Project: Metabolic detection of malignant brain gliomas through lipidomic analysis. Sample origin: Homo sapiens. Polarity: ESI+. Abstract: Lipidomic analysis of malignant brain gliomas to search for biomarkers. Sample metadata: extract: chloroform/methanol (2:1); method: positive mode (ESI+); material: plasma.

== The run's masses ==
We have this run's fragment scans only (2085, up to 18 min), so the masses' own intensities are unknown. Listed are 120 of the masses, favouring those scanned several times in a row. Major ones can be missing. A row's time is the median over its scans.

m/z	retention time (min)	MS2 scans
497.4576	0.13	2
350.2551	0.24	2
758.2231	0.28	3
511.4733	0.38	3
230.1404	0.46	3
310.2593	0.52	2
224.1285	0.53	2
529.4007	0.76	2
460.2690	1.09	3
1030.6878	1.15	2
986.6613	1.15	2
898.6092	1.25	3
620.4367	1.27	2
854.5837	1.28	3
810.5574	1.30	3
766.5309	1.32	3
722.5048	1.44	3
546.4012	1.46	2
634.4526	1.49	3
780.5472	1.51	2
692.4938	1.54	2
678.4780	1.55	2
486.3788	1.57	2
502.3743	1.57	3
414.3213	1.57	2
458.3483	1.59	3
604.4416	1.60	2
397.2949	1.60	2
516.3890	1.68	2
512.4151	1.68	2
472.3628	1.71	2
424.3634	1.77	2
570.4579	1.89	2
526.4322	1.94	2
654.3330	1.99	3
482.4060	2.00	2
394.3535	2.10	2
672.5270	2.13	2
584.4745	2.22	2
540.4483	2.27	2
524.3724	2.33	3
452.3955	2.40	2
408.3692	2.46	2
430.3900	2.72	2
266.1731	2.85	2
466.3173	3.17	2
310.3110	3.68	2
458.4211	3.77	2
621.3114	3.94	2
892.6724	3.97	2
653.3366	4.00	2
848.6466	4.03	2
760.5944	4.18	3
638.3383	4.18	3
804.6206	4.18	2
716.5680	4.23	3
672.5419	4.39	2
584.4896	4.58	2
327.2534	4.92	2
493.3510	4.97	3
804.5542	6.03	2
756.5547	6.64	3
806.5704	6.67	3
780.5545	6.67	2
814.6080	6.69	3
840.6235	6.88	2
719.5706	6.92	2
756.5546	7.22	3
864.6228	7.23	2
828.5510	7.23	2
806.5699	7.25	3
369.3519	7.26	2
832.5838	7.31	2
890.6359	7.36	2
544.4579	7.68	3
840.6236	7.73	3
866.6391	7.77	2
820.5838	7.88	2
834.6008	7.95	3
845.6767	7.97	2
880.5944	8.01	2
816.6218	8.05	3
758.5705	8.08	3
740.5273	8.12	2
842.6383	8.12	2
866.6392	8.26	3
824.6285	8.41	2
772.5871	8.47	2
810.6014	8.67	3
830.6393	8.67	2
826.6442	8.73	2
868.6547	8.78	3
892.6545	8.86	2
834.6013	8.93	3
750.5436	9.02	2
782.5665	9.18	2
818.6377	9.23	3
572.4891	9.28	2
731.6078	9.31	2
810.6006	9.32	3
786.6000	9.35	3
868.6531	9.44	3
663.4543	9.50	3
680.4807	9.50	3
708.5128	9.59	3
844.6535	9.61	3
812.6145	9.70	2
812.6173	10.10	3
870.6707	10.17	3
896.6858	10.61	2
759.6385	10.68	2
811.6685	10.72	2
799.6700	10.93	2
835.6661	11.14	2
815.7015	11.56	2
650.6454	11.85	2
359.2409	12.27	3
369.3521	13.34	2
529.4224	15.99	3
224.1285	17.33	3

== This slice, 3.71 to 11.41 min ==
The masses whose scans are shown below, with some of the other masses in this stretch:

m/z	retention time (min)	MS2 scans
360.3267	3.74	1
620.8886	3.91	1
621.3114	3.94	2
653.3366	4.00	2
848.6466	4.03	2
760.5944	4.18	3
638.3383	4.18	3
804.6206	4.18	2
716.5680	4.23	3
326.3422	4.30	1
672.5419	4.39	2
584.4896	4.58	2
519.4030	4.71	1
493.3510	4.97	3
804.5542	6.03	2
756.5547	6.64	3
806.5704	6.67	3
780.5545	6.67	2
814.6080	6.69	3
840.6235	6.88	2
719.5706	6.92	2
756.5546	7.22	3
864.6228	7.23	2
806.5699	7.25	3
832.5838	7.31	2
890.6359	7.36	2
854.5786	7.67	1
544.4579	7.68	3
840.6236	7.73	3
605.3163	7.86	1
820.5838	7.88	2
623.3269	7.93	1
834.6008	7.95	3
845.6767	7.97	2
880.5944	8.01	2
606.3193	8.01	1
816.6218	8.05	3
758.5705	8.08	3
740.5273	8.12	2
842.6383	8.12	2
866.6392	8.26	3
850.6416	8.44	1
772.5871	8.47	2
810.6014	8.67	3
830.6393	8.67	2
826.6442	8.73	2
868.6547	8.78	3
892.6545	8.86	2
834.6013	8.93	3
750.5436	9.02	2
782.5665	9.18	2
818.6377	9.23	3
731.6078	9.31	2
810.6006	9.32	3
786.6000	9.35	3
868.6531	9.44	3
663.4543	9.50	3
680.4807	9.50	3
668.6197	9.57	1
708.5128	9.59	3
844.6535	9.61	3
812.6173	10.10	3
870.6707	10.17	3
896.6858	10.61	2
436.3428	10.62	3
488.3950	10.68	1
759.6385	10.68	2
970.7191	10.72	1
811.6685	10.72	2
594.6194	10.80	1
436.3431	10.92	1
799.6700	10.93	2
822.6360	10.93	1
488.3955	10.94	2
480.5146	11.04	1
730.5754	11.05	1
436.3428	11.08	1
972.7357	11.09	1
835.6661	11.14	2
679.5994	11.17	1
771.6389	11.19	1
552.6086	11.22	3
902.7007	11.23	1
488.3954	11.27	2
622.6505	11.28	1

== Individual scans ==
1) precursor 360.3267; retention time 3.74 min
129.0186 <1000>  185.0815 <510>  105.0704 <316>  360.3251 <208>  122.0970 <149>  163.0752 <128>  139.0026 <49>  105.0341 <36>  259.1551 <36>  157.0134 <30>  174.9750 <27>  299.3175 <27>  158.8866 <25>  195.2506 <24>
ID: Composition C24H42NO+; not identified further. Much of the strong signal is not assigned to this ion.

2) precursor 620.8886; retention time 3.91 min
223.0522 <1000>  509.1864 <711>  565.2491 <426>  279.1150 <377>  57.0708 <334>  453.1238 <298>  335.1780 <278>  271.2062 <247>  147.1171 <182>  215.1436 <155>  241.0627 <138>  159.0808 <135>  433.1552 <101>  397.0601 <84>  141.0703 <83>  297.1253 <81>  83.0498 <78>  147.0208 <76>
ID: Low-mass fragments fit 147.1171 C11H15+, 141.0703 C11H9+, 83.0498 C5H7O+, 57.0708 C4H9+.

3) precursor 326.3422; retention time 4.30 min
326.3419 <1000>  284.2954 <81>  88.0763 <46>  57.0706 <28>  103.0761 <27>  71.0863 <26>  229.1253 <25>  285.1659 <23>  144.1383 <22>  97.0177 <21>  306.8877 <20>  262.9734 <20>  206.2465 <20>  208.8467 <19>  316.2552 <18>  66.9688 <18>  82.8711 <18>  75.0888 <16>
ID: Composition C21H44NO+; not identified further.

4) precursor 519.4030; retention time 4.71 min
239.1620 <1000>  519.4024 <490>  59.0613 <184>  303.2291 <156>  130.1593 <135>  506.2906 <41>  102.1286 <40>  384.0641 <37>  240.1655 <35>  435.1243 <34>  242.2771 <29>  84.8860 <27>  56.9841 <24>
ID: Low-mass fragments fit 130.1593 C8H20N+, 59.0613 C2H7N2+.

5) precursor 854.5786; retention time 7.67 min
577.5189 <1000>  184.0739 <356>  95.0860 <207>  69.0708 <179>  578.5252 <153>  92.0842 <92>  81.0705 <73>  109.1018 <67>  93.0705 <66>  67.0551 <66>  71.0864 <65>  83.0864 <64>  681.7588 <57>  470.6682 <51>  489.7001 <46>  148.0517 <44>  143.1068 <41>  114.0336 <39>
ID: Ion formula probably C43H85NO13P+. This scan alone may not settle the call.

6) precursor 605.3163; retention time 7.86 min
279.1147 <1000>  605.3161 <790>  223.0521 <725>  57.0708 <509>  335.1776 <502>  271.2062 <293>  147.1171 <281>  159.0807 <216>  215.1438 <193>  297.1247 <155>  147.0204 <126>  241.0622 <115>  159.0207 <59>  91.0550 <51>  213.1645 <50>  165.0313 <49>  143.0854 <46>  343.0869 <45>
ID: [M+H]+ of C33H50O6P2: Bis (2,4-di-tert-butylphenyl) pentaerythritol diphosphite, CC(C)(C)c1ccc(OP2OCC3(CO2)COP(Oc2ccc(C(C)(C)C)cc2C(C)(C)C)OC3)c(C(C)(C)C)c1.
Structure candidates for C33H50O6P2 [M+H]+, most likely first:
- Bis (2,4-di-tert-butylphenyl) pentaerythritol diphosphite, CC(C)(C)c1ccc(OP2OCC3(CO2)COP(Oc2ccc(C(C)(C)C)cc2C(C)(C)C)OC3)c(C(C)(C)C)c1 (95%)
- not listed (5%)
Fragment ions:
- m/z 605.3161 precursor
- m/z 343.0869 C15H21O5P2+
- m/z 271.2062 C19H27O+
- m/z 223.0521 C11H12O3P+
- m/z 215.1438 C15H19O+
- m/z 213.1645 C16H21+
- m/z 159.0807 C11H11O+
- m/z 159.0207 C6H8O3P+
- m/z 147.1171 C11H15+
- m/z 147.0204 C5H8O3P+
- m/z 143.0854 C11H11+
- m/z 91.0550 C7H7+
- m/z 57.0708 C4H9+

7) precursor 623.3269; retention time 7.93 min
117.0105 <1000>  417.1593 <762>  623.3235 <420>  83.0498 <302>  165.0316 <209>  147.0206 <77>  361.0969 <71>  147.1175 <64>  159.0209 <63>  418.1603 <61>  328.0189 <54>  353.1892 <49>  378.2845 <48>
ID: Ion formula probably C33H53O7P2+. This ion alone may not settle the call.
Fragment ions:
- m/z 623.3235 precursor
- m/z 361.0969 C15H23O6P2+
- m/z 353.1892 C19H30O4P+
- m/z 165.0316 C5H10O4P+
- m/z 159.0209 C6H8O3P+
- m/z 147.1175 C11H15+
- m/z 147.0206 C5H8O3P+
- m/z 83.0498 C5H7O+

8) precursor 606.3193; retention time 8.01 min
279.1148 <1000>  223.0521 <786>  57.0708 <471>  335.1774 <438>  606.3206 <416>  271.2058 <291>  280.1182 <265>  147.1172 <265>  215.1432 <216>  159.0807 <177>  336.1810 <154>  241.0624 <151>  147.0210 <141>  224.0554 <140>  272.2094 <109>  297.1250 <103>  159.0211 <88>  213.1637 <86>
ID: [M+H]+ of C33H50O6P2, probably Bis (2,4-di-tert-butylphenyl) pentaerythritol diphosphite, CC(C)(C)c1ccc(OP2OCC3(CO2)COP(Oc2ccc(C(C)(C)C)cc2C(C)(C)C)OC3)c(C(C)(C)C)c1. The selected precursor is its M+1 isotope peak.

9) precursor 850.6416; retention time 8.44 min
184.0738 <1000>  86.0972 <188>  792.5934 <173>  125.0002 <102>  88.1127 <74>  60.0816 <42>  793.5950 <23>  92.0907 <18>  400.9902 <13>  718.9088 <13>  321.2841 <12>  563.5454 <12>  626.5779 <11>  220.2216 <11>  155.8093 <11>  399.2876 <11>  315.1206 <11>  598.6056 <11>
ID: Low-mass fragments fit 88.1127 C5H14N+, 86.0972 C5H12N+.

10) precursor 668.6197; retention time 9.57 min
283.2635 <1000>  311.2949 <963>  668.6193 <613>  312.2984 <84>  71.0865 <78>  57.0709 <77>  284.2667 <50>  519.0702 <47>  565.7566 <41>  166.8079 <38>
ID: Composition C41H82NO5+; not identified further.

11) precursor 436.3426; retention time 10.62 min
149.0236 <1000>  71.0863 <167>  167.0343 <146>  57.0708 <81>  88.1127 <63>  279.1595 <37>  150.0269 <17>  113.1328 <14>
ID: Ion C26H46NO4+, likely [M+NH4]+ of C26H42O4; structure open.
Structure candidates for C26H42O4 [M+NH4]+, most likely first:
- Dinonyl phthalate, CCCCCCCCCOC(=O)c1ccccc1C(=O)OCCCCCCCCC (11%)
- Octyl decyl phthalate, CCCCCCCCCCOC(=O)c1ccccc1C(=O)OCCCCCCCC (5%)
- 1-O-heptyl 2-O-undecyl benzene-1,2-dicarboxylate, CCCCCCCCCCCOC(=O)c1ccccc1C(=O)OCCCCCCC (4%)
- bis(2-ethylheptyl) benzene-1,2-dicarboxylate, CCCCCC(CC)COC(=O)c1ccccc1C(=O)OCC(CC)CCCCC (3%)
- not listed (77%)
Fragment ions:
- m/z 167.0343 C8H7O4+
- m/z 149.0236 C8H5O3+
- m/z 71.0863 C5H11+
- m/z 57.0708 C4H9+

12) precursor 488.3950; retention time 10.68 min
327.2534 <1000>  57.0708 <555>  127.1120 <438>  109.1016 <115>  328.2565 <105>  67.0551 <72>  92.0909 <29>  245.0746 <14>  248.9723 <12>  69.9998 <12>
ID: Ion formula probably C27H54NO6+.
Fragment ions:
- m/z 127.1120 C8H15O+
- m/z 109.1016 C8H13+
- m/z 67.0551 C5H7+
- m/z 57.0708 C4H9+

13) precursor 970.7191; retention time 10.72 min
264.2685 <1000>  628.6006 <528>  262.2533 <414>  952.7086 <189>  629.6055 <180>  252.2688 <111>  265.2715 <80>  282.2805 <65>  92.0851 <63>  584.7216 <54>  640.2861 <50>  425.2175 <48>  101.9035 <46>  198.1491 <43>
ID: Composition C54H100NO13+; not identified further.

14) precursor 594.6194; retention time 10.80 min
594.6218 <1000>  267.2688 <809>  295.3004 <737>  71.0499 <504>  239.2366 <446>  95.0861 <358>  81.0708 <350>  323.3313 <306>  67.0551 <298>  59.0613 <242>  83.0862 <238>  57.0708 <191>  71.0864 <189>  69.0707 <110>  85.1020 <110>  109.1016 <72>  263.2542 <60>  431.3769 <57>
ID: Candidate ion formulas, none certain: C39H80NO2+, score 0.88. If right, neutral C39H79NO2, [M+H]+. Under C39H80NO2+: assigned ions: 323.3313 C22H43O+, 295.3004 C20H39O+, 267.2688 C18H35O+, 109.1016 C8H13+, 95.0861 C7H11+, 85.1020 C6H13+, 83.0862 C6H11+, 81.0708 C6H9+, 71.0864 C5H11+, 71.0499 C4H7O+, 69.0707 C5H9+, 67.0551 C5H7+, 57.0708 C4H9+.

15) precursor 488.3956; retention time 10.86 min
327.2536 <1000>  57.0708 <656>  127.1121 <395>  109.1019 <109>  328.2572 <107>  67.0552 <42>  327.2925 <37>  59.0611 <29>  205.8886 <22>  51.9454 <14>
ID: Ion formula probably C27H54NO6+.
Fragment ions:
- m/z 327.2536 C19H35O4+
- m/z 127.1121 C8H15O+
- m/z 109.1019 C8H13+
- m/z 67.0552 C5H7+
- m/z 57.0708 C4H9+

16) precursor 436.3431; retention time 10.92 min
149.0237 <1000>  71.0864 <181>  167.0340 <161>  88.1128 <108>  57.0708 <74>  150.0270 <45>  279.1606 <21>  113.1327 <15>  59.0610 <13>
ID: Ion C26H46NO4+, likely [M+NH4]+ of C26H42O4; structure open.
Structure candidates for C26H42O4 [M+NH4]+, most likely first:
- Dinonyl phthalate, CCCCCCCCCOC(=O)c1ccccc1C(=O)OCCCCCCCCC (11%)
- Octyl decyl phthalate, CCCCCCCCCCOC(=O)c1ccccc1C(=O)OCCCCCCCC (5%)
- 1-O-heptyl 2-O-undecyl benzene-1,2-dicarboxylate, CCCCCCCCCCCOC(=O)c1ccccc1C(=O)OCCCCCCC (4%)
- bis(2-ethylheptyl) benzene-1,2-dicarboxylate, CCCCCC(CC)COC(=O)c1ccccc1C(=O)OCC(CC)CCCCC (3%)
- not listed (77%)
Fragment ions:
- m/z 167.0340 C8H7O4+
- m/z 149.0237 C8H5O3+
- m/z 71.0864 C5H11+
- m/z 57.0708 C4H9+

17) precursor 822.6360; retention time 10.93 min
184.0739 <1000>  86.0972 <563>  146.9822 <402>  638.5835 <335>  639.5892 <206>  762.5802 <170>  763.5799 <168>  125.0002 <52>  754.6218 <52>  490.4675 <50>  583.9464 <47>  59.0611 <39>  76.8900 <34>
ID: A weak lead: PC O-40:5, C48H88NO7P, [M+H]+.
Fragment ions:
- m/z 184.0739 C5H15NO4P+
- m/z 125.0002 C2H6O4P+
- m/z 86.0972 C5H12N+

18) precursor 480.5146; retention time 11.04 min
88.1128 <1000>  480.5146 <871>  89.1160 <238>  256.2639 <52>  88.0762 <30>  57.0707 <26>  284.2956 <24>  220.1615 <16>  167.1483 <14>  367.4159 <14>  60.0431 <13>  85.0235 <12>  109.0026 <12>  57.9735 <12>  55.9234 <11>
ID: Ion formula probably C32H66NO+. This scan alone may not settle the call.
Structure candidates for C32H65NO [M+H]+, most likely first:
- CCCCCCCCCCCCCCCCCCCCCCCCCCC(=O)NCCCCC (in silico) (8%)
- N-hexadecylhexadecanamide, CCCCCCCCCCCCCCCCNC(=O)CCCCCCCCCCCCCCC (7%)
- N-tetradecyloctadecanamide, CCCCCCCCCCCCCCCCCC(=O)NCCCCCCCCCCCCCC (5%)
- not listed (80%)
Fragment ions:
- m/z 480.5146 precursor
- m/z 256.2639 C16H34NO+
- m/z 88.1128 C5H14N+

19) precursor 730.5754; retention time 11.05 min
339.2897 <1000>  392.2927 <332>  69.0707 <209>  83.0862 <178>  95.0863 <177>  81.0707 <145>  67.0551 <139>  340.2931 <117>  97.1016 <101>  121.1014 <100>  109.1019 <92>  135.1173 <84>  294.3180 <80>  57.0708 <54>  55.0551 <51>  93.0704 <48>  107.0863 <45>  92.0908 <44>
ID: Composition C41H81NO7P+; not identified further.
Fragment ions:
- m/z 392.2927 C24H40O4+•
- m/z 294.3180 C20H40N+
- m/z 135.1173 C10H15+
- m/z 121.1014 C9H13+
- m/z 109.1019 C8H13+
- m/z 107.0863 C8H11+
- m/z 97.1016 C7H13+
- m/z 95.0863 C7H11+
- m/z 93.0704 C7H9+
- m/z 83.0862 C6H11+
- m/z 81.0707 C6H9+
- m/z 69.0707 C5H9+
- m/z 67.0551 C5H7+
- m/z 57.0708 C4H9+
- m/z 55.0551 C4H7+

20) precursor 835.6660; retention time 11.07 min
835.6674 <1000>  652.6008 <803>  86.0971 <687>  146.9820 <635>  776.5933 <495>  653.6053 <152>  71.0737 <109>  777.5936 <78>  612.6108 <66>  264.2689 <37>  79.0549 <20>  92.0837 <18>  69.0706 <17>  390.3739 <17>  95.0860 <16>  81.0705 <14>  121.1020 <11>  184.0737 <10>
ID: Composition C47H93N2NaO6P+; not identified further.

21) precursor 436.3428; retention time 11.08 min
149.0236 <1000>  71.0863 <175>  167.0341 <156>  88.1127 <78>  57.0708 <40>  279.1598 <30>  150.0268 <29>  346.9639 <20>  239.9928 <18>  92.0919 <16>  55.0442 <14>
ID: Ion C26H46NO4+, likely [M+NH4]+ of C26H42O4; structure open. Likely class: Benzene and substituted derivatives.
Structure candidates for C26H42O4 [M+NH4]+, most likely first:
- Dinonyl phthalate, CCCCCCCCCOC(=O)c1ccccc1C(=O)OCCCCCCCCC (11%)
- Octyl decyl phthalate, CCCCCCCCCCOC(=O)c1ccccc1C(=O)OCCCCCCCC (5%)
- 1-O-heptyl 2-O-undecyl benzene-1,2-dicarboxylate, CCCCCCCCCCCOC(=O)c1ccccc1C(=O)OCCCCCCC (4%)
- bis(2-ethylheptyl) benzene-1,2-dicarboxylate, CCCCCC(CC)COC(=O)c1ccccc1C(=O)OCC(CC)CCCCC (3%)
- not listed (77%)
Fragment ions:
- m/z 167.0341 C8H7O4+
- m/z 149.0236 C8H5O3+
- m/z 71.0863 C5H11+

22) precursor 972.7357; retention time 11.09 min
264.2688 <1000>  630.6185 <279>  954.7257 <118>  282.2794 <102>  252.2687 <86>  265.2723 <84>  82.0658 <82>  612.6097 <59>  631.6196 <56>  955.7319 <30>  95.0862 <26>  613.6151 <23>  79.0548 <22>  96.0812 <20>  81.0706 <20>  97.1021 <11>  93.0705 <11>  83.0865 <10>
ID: Composition C54H102NO13+; not identified further.

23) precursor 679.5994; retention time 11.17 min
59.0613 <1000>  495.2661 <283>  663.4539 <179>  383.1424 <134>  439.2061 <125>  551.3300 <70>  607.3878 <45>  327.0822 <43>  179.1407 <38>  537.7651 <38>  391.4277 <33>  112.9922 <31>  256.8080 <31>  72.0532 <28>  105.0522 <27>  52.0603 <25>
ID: Ion formula probably C41H79N2O5+. This ion alone may not settle the call.
Fragment ions:
- m/z 59.0613 C2H7N2+

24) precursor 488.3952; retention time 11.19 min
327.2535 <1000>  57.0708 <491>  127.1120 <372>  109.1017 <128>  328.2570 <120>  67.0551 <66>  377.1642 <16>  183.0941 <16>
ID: Ion formula probably C27H54NO6+.
Fragment ions:
- m/z 327.2535 C19H35O4+
- m/z 127.1120 C8H15O+
- m/z 109.1017 C8H13+
- m/z 67.0551 C5H7+
- m/z 57.0708 C4H9+

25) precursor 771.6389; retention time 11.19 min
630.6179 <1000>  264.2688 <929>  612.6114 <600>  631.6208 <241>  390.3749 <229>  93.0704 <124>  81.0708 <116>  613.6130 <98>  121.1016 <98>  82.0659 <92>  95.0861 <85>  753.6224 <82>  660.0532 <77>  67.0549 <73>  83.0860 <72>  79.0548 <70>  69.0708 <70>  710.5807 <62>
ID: Composition C44H88N2O6P+; not identified further.

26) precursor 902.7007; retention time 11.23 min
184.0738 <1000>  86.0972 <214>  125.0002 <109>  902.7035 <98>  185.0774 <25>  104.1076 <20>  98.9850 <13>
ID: Ion C54H97NO7P+, likely [M+H]+ of C54H96NO7P; structure open.
Fragment ions:
- m/z 902.7035 precursor
- m/z 184.0738 C5H15NO4P+
- m/z 125.0002 C2H6O4P+
- m/z 86.0972 C5H12N+

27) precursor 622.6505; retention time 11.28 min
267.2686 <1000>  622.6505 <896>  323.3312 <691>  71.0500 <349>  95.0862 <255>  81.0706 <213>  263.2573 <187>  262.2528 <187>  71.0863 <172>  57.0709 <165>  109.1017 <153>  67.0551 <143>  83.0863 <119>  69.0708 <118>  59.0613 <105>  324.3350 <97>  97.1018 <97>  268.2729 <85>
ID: Candidate ion formulas, none certain: C41H84NO2+, score 0.66. Under C41H84NO2+: fragment formulas: 267.2686 C18H35O+, 109.1017 C8H13+, 97.1018 C7H13+, 95.0862 C7H11+, 83.0863 C6H11+, 81.0706 C6H9+, 71.0863 C5H11+, 71.0500 C4H7O+, 69.0708 C5H9+, 67.0551 C5H7+, 57.0709 C4H9+.

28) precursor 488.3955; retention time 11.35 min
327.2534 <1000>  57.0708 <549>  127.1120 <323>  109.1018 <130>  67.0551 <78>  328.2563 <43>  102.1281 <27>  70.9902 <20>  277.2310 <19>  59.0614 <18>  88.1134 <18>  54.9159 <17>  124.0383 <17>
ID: Ion formula probably C27H54NO6+.
Fragment ions:
- m/z 127.1120 C8H15O+
- m/z 109.1018 C8H13+
- m/z 67.0551 C5H7+
- m/z 57.0708 C4H9+

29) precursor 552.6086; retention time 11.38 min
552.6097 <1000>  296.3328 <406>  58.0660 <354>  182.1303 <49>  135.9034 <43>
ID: Ion formula probably C37H78NO+.
Fragment ions:
- m/z 552.6097 precursor
- m/z 296.3328 C20H42N+
- m/z 58.0660 C3H8N+

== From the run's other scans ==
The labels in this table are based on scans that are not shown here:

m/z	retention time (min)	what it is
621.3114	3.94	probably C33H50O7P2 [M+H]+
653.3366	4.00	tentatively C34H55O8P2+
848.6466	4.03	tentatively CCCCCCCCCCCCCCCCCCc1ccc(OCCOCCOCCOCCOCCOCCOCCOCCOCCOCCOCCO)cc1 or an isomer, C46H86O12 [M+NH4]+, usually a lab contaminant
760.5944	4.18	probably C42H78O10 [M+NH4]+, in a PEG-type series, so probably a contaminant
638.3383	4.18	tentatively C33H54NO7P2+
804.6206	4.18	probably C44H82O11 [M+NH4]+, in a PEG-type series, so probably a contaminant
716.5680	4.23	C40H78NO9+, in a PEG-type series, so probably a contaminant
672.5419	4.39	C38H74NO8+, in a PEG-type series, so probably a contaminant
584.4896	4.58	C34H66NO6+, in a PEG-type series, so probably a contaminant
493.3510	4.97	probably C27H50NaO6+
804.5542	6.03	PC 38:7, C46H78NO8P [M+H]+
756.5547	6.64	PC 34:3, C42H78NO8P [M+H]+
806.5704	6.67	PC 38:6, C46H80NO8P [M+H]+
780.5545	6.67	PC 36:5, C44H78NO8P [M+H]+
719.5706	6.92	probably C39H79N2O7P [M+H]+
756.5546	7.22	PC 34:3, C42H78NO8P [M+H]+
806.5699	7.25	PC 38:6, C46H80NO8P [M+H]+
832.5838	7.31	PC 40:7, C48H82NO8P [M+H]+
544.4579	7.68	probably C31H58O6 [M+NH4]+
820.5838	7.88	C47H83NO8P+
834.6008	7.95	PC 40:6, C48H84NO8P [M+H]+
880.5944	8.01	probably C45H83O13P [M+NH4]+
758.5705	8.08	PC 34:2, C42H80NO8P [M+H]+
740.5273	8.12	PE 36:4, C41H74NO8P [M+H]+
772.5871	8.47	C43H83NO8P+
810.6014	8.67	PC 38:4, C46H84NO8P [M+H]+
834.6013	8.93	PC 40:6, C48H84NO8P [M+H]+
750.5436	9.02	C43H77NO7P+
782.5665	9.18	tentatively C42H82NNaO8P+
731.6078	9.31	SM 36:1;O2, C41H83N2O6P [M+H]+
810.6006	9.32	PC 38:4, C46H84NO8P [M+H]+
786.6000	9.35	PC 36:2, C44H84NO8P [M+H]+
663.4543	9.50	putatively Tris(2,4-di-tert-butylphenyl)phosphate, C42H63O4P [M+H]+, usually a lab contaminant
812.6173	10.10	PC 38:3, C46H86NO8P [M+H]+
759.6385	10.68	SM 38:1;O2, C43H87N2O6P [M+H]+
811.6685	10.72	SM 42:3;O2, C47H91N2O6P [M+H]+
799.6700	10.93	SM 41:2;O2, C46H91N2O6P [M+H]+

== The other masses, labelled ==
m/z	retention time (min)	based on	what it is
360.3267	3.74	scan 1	probably C24H42NO+ (the spectrum may be mixed)
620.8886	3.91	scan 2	no label
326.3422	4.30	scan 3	probably C21H44NO+
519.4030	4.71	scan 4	no label
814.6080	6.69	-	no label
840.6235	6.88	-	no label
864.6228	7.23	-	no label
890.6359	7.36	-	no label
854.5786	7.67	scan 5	tentatively C43H85NO13P+
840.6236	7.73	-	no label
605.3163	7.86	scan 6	Bis (2,4-di-tert-butylphenyl) pentaerythritol diphosphite, C33H50O6P2 [M+H]+, usually a lab contaminant
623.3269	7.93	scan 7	tentatively C33H53O7P2+
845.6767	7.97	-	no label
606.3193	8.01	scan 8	perhaps an isotope peak of C33H51O6P2+
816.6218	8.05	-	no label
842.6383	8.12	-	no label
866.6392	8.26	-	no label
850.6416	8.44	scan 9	no label
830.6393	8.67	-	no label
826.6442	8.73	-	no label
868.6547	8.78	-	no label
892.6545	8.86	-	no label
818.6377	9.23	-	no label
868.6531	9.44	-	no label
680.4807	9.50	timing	probably [M+NH4]+ of the molecule that gives 663.4543 (putatively Tris(2,4-di-tert-butylphenyl)phosphate), usually a lab contaminant
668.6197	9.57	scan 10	probably C41H82NO5+
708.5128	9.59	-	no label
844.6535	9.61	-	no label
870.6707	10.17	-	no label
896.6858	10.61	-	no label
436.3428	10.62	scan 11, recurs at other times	probably C26H42O4 [M+NH4]+ (perhaps background, or a peak's tail)
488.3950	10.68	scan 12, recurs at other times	tentatively C27H54NO6+ (perhaps background, or a peak's tail)
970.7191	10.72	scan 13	probably C54H100NO13+
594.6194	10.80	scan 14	no label
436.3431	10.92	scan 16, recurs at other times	probably C26H42O4 [M+NH4]+ (perhaps background, or a peak's tail)
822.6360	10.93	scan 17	tentatively PC O-40:5, C48H88NO7P [M+H]+
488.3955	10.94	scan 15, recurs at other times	tentatively C27H54NO6+ (perhaps background, or a peak's tail)
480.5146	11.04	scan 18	tentatively C32H66NO+
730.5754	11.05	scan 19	C41H81NO7P+
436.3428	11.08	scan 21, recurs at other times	probably C26H42O4 [M+NH4]+ (perhaps background, or a peak's tail)
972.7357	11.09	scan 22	probably C54H102NO13+
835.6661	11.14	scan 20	probably C47H93N2NaO6P+
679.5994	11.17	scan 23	tentatively C41H79N2O5+
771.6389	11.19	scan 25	probably C44H88N2O6P+
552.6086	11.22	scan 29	tentatively C37H78NO+
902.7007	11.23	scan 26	probably C54H96NO7P [M+H]+
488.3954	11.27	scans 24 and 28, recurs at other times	tentatively C27H54NO6+ (perhaps background, or a peak's tail)
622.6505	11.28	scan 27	no label

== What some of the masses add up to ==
- At 9.50 min, 2 masses probably come from one molecule, putatively Tris(2,4-di-tert-butylphenyl)phosphate (C42H63O4P), usually a lab contaminant: 663.4543 [M+H]+ and 680.4807 [M+NH4]+.